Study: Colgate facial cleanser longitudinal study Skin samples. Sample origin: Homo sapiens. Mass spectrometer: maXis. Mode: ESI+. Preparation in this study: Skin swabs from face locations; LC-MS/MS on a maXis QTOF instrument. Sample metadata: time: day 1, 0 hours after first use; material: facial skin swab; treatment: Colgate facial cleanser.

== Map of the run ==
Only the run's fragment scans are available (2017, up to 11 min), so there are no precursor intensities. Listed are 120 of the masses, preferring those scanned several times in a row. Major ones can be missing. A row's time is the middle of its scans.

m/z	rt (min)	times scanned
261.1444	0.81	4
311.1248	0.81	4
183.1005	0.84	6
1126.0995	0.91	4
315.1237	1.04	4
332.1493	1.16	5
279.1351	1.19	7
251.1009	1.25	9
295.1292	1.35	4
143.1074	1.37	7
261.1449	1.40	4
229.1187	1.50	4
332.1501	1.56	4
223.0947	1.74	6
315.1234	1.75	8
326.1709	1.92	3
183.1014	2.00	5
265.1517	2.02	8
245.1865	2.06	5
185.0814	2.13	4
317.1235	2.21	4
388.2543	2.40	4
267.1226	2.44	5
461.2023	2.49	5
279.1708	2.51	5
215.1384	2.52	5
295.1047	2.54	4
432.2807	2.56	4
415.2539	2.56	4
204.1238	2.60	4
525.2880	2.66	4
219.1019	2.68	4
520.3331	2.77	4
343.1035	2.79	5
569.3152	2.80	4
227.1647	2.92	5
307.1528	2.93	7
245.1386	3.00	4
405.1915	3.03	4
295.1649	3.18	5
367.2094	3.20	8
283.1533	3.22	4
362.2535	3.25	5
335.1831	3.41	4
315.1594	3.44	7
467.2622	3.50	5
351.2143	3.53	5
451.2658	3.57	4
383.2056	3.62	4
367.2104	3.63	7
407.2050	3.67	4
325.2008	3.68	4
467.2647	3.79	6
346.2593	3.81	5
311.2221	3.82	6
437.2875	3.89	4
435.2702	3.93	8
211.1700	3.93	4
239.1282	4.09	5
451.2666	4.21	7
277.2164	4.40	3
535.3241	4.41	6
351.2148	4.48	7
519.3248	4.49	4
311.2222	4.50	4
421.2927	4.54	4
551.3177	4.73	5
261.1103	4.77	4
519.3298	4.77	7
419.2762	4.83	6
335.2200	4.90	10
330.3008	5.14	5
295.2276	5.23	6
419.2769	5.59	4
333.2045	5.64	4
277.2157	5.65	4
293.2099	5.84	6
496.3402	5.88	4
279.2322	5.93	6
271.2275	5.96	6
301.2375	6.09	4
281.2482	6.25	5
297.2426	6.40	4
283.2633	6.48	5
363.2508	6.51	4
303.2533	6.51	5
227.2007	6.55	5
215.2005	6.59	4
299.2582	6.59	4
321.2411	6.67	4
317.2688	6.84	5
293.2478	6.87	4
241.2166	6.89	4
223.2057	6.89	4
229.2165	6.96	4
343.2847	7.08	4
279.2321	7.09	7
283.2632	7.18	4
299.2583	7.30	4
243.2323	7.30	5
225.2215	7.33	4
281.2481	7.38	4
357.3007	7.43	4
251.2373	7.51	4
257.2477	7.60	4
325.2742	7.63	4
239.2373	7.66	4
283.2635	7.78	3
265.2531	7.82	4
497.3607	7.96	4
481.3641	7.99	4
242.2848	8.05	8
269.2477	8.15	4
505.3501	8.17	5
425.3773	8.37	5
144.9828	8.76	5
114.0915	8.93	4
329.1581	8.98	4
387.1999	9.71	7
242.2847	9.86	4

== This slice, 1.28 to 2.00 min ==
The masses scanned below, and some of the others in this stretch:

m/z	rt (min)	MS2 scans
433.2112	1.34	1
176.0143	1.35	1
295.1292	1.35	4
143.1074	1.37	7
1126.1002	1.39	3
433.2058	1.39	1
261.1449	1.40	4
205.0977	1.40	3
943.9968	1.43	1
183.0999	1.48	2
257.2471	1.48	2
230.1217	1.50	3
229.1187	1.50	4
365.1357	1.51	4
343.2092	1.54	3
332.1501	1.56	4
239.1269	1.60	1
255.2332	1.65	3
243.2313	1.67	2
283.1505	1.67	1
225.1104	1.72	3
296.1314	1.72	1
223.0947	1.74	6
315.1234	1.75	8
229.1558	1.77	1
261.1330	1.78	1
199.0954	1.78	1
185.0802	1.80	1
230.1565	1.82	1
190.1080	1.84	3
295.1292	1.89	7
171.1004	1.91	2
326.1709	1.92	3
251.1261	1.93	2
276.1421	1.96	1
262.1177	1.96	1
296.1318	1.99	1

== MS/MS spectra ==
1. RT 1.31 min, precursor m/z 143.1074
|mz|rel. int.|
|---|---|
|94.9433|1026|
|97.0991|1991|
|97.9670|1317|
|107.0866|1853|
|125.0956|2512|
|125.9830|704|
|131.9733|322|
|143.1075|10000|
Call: Best ion formula, uncertain: C8H15O2+. A better scan would help confirm this.

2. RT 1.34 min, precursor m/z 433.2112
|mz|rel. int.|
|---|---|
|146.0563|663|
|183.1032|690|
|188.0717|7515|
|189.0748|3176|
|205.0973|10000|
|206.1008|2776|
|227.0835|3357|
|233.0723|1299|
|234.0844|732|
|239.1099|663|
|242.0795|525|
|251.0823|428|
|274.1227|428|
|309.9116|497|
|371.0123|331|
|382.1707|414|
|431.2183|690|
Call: Best ion formula, uncertain: C21H29N4O6+. A better scan would help confirm this.
Annotated peaks: m/z 146.0563 C4H8N3O3+; m/z 188.0717 C11H10NO2+; m/z 205.0973 C11H13N2O2+; m/z 227.0835 C18H11+; m/z 233.0723 C15H9N2O+; m/z 274.1227 C19H16NO+

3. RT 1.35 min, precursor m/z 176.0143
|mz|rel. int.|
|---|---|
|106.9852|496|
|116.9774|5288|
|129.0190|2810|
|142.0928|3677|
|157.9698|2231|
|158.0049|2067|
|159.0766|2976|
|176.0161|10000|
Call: Mass differences fit H2O to 158.0049. By mass alone: 129.0190 C5H5O4+.

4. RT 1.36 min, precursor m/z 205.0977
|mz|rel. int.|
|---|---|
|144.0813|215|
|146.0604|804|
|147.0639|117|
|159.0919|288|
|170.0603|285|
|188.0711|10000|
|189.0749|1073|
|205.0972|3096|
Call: Composition C11H13N2O2+; not identified further. Likely class: Indoles and derivatives.
Annotated peaks: m/z 146.0604 C9H8NO+; m/z 188.0711 C11H10NO2+; m/z 205.0972 C11H13N2O2+ precursor

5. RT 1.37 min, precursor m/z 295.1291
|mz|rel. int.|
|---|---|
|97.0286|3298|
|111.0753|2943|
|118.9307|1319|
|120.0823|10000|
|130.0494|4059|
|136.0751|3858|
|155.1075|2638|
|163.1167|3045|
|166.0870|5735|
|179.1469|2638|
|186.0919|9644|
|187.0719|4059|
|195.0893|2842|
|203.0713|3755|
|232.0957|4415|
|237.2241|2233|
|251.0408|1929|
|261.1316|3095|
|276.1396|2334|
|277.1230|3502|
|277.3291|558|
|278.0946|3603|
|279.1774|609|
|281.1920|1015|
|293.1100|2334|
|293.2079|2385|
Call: Mass differences fit C5H7NO3 to 166.0870. By mass alone: 155.1075 C9H15O2+, 130.0494 C5H8NO3+.

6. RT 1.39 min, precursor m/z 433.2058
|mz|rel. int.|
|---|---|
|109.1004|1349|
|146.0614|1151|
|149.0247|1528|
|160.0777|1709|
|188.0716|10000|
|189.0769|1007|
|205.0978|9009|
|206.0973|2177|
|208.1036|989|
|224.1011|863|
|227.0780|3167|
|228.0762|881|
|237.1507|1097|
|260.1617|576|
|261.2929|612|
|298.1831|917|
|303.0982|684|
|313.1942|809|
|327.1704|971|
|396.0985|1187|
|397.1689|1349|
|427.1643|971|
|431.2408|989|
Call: Ion C21H29N4O6+, likely [M+H]+ of C21H28N4O6; structure open. A better scan would help confirm this.
Annotated peaks: m/z 109.1004 C8H13+; m/z 188.0716 C11H10NO2+; m/z 205.0978 C11H13N2O2+; m/z 206.0973 C15H12N+; m/z 224.1011 C10H14N3O3+; m/z 227.0780 C8H11N4O4+; m/z 228.0762 C12H10N3O2+; m/z 303.0982 C15H15N2O5+; m/z 327.1704 C19H23N2O3+

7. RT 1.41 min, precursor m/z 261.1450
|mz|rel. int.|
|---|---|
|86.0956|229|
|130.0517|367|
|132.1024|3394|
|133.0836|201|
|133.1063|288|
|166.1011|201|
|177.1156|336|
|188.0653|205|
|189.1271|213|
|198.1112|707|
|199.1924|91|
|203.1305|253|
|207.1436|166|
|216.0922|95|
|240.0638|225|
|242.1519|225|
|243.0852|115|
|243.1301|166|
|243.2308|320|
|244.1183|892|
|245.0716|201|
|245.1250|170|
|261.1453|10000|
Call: Ion C11H21N2O5+, likely [M+H]+ of C11H20N2O5; structure open. A better scan would help confirm this.
Structure candidates for C11H20N2O5 [M+H]+, most likely first: gamma-Glutamylleucine, CC(C)CC(NC(=O)CCC(N)C(=O)O)C(=O)O, p=0.11; gamma-Glu-Ile, CCC(C)C(NC(=O)CCC(N)C(=O)O)C(=O)O, p=0.05; not listed, p=0.84
Annotated peaks: m/z 86.0956 C5H12N+; m/z 132.1024 C6H14NO2+; m/z 198.1112 C10H16NO3+; m/z 244.1183 C11H18NO5+; m/z 261.1453 C11H21N2O5+ precursor

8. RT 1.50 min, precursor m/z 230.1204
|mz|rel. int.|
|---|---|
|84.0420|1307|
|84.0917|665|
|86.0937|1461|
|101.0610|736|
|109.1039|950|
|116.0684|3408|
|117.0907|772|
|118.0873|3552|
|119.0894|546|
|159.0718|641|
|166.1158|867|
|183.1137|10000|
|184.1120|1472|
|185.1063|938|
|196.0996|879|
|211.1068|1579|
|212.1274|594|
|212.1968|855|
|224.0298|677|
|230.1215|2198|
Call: Ion C10H17N2O4+, likely [M+H]+ of C10H16N2O4; structure open. The selected precursor is its M+1 isotope peak.

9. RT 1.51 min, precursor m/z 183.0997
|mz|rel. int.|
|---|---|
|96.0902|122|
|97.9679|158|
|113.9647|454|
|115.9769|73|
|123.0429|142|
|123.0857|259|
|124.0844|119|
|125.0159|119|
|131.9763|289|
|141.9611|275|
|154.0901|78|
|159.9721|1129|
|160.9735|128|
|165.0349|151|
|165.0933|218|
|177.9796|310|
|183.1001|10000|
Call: Likely inorganic or metal-containing ion.

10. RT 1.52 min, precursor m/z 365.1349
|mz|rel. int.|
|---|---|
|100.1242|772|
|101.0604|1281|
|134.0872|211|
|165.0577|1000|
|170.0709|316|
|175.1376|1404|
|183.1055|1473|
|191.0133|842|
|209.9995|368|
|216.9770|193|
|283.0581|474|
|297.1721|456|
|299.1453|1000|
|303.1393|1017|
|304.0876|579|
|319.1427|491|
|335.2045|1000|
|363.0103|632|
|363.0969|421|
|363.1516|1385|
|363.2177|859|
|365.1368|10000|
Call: Best ion formula, uncertain: C20H22NaO5+. Another ion of the same compound would help confirm this.

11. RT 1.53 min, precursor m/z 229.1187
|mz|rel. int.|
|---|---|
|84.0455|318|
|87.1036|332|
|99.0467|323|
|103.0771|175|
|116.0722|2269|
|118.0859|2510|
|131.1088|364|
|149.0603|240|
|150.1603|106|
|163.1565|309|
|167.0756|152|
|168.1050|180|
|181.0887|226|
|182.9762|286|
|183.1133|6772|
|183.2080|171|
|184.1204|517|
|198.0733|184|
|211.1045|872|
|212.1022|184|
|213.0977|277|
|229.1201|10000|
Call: Mass differences fit CH2O2 to 183.1133. By mass alone: 118.0859 C5H12NO2+.

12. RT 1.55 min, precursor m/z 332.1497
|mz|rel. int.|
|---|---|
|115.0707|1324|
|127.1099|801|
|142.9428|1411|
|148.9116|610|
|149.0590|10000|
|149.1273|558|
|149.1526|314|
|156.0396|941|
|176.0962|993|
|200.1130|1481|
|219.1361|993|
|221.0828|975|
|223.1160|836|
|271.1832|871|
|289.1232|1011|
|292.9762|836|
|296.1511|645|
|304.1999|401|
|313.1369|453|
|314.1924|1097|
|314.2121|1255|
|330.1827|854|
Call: Ion C18H22NO5+, likely [M+NH4]+ of C18H18O5; structure open. A better scan would help confirm this.
Structure candidates for C18H18O5 [M+NH4]+, most likely first: Diethylene glycol dibenzoate, O=C(OCCOCCOC(=O)c1ccccc1)c1ccccc1, p=0.32; not listed, p=0.68
Annotated peaks: m/z 149.0590 C9H9O2+; m/z 219.1361 C14H19O2+

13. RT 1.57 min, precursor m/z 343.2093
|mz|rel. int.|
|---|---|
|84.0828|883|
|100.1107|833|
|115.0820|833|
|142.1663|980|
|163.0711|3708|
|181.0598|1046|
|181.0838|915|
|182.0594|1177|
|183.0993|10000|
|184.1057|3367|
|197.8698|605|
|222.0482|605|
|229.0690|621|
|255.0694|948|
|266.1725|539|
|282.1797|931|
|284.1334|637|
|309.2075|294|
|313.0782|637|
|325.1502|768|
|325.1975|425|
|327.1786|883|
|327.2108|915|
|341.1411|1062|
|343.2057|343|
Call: Composition C16H32NaO6+; not identified further. A better scan would help confirm this.
Annotated peaks: m/z 181.0838 C8H14NaO3+; m/z 183.0993 C8H16NaO3+; m/z 229.0690 C8H14NaO6+; m/z 325.1975 C16H30NaO5+; m/z 327.1786 C15H28NaO6+; m/z 343.2057 C16H32NaO6+ precursor

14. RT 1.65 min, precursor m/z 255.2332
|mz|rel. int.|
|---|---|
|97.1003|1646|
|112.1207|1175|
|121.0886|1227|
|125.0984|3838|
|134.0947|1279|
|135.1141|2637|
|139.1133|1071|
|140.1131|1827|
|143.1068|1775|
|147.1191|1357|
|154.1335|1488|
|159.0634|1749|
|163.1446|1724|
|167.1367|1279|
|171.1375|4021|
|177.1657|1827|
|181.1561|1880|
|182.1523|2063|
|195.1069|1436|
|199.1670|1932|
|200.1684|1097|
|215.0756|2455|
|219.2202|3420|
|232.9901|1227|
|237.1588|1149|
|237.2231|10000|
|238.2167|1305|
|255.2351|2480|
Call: Best ion formula, uncertain: C16H31O2+. Some main peaks are unassigned, so the spectrum may be mixed.

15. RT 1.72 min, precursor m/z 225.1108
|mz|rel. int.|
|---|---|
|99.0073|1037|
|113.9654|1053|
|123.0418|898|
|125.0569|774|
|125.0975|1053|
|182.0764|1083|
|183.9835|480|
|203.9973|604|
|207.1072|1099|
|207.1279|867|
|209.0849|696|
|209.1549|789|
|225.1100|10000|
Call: Best ion formula, uncertain: C12H17O4+.

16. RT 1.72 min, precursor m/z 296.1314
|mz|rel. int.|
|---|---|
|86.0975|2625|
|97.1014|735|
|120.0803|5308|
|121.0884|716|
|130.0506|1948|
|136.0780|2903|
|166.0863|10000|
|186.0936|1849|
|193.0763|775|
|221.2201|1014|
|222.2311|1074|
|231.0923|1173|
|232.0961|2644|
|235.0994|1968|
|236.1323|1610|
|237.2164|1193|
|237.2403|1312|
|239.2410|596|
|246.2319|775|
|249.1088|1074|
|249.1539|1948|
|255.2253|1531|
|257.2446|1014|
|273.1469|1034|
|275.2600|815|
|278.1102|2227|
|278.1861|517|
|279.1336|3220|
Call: Best ion formula, uncertain: C14H19N2O5+. The selected precursor is its M+1 isotope peak.

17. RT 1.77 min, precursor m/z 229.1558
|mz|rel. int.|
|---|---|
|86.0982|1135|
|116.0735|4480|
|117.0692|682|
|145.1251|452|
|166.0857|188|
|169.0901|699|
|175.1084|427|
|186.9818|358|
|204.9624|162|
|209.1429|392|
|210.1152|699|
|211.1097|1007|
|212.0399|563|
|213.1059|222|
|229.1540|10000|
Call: Composition C11H21N2O3+; not identified further. A better scan would help confirm this.

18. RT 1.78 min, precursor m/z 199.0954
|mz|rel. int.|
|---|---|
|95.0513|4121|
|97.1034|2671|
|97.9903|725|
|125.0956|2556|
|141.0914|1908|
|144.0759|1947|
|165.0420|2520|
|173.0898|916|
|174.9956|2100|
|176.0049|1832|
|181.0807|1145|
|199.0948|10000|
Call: Best ion formula, uncertain: C10H15O4+. A better scan would help confirm this. Some main peaks are unassigned, so the spectrum may be mixed.

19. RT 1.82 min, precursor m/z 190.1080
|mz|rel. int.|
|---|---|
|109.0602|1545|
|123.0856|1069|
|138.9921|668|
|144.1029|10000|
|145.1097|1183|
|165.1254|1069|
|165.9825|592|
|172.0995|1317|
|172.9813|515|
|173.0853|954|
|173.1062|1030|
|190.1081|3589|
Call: Composition C8H16NO4+; not identified further. A better scan would help confirm this.
Annotated peaks: m/z 144.1029 C7H14NO2+; m/z 190.1081 C8H16NO4+ precursor

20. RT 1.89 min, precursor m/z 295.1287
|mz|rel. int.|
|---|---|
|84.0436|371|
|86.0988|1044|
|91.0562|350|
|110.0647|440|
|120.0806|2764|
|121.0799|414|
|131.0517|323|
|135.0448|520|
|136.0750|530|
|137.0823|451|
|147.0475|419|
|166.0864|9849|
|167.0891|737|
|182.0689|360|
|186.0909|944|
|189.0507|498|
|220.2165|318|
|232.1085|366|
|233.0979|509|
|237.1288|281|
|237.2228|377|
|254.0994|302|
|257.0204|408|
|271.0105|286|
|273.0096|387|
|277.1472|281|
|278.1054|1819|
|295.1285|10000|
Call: Tentative: Glutamylphenylalanine (C14H18N2O5, [M+H]+), NC(CCC(=O)NC(Cc1ccccc1)C(=O)O)C(=O)O, or a close isomer.
Annotated peaks: m/z 84.0436 C4H6NO+; m/z 120.0806 C8H10N+; m/z 166.0864 C9H12NO2+; m/z 186.0909 C12H12NO+; m/z 295.1285 C14H19N2O5+ precursor

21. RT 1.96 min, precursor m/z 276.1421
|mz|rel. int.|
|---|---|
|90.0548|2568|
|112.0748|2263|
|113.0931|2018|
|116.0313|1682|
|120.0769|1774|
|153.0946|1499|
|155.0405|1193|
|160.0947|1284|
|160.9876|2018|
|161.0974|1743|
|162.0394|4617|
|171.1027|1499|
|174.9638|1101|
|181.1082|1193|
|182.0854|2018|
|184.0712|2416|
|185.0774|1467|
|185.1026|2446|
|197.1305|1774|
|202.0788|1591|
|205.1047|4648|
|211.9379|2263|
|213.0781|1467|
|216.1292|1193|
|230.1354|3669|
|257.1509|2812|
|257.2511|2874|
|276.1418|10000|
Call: Mass differences fit CH2O2 to 230.1354, C3H9NO2 to 185.0774. By mass alone: 90.0548 C3H8NO2+.

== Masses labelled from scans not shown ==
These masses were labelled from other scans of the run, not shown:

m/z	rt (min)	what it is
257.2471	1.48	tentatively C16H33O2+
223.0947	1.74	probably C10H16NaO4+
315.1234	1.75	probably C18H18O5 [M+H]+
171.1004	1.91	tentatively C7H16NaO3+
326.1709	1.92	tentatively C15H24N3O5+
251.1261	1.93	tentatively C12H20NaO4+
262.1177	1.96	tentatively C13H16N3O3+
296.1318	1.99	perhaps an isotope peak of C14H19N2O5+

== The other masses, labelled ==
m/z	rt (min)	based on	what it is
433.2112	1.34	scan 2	tentatively C21H29N4O6+
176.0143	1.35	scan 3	unassigned
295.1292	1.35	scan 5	unassigned
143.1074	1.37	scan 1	tentatively C8H15O2+
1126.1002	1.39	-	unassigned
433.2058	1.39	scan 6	probably C21H28N4O6 [M+H]+
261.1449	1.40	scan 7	probably C11H20N2O5 [M+H]+
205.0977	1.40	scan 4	C11H13N2O2+
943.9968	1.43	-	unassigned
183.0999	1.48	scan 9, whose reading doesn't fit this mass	unassigned
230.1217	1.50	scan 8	perhaps an isotope peak of C10H17N2O4+
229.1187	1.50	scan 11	unassigned
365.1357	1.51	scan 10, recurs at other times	tentatively C20H22NaO5+ (perhaps background, or a peak's tail)
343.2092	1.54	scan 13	probably C16H32NaO6+
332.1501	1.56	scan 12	probably C18H18O5 [M+NH4]+
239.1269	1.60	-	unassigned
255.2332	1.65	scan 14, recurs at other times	tentatively C16H31O2+ (the spectrum may be mixed) (perhaps background, or a peak's tail)
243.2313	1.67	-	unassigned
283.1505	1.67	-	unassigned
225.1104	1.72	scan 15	tentatively C12H17O4+
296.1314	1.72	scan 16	perhaps an isotope peak of C14H19N2O5+
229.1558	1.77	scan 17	probably C11H21N2O3+
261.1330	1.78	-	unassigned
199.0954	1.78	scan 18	tentatively C10H15O4+ (the spectrum may be mixed)
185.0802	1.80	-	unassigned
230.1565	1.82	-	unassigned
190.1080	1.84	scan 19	probably C8H16NO4+
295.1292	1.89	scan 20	tentatively Glutamylphenylalanine or an isomer, C14H18N2O5 [M+H]+
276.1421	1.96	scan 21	unassigned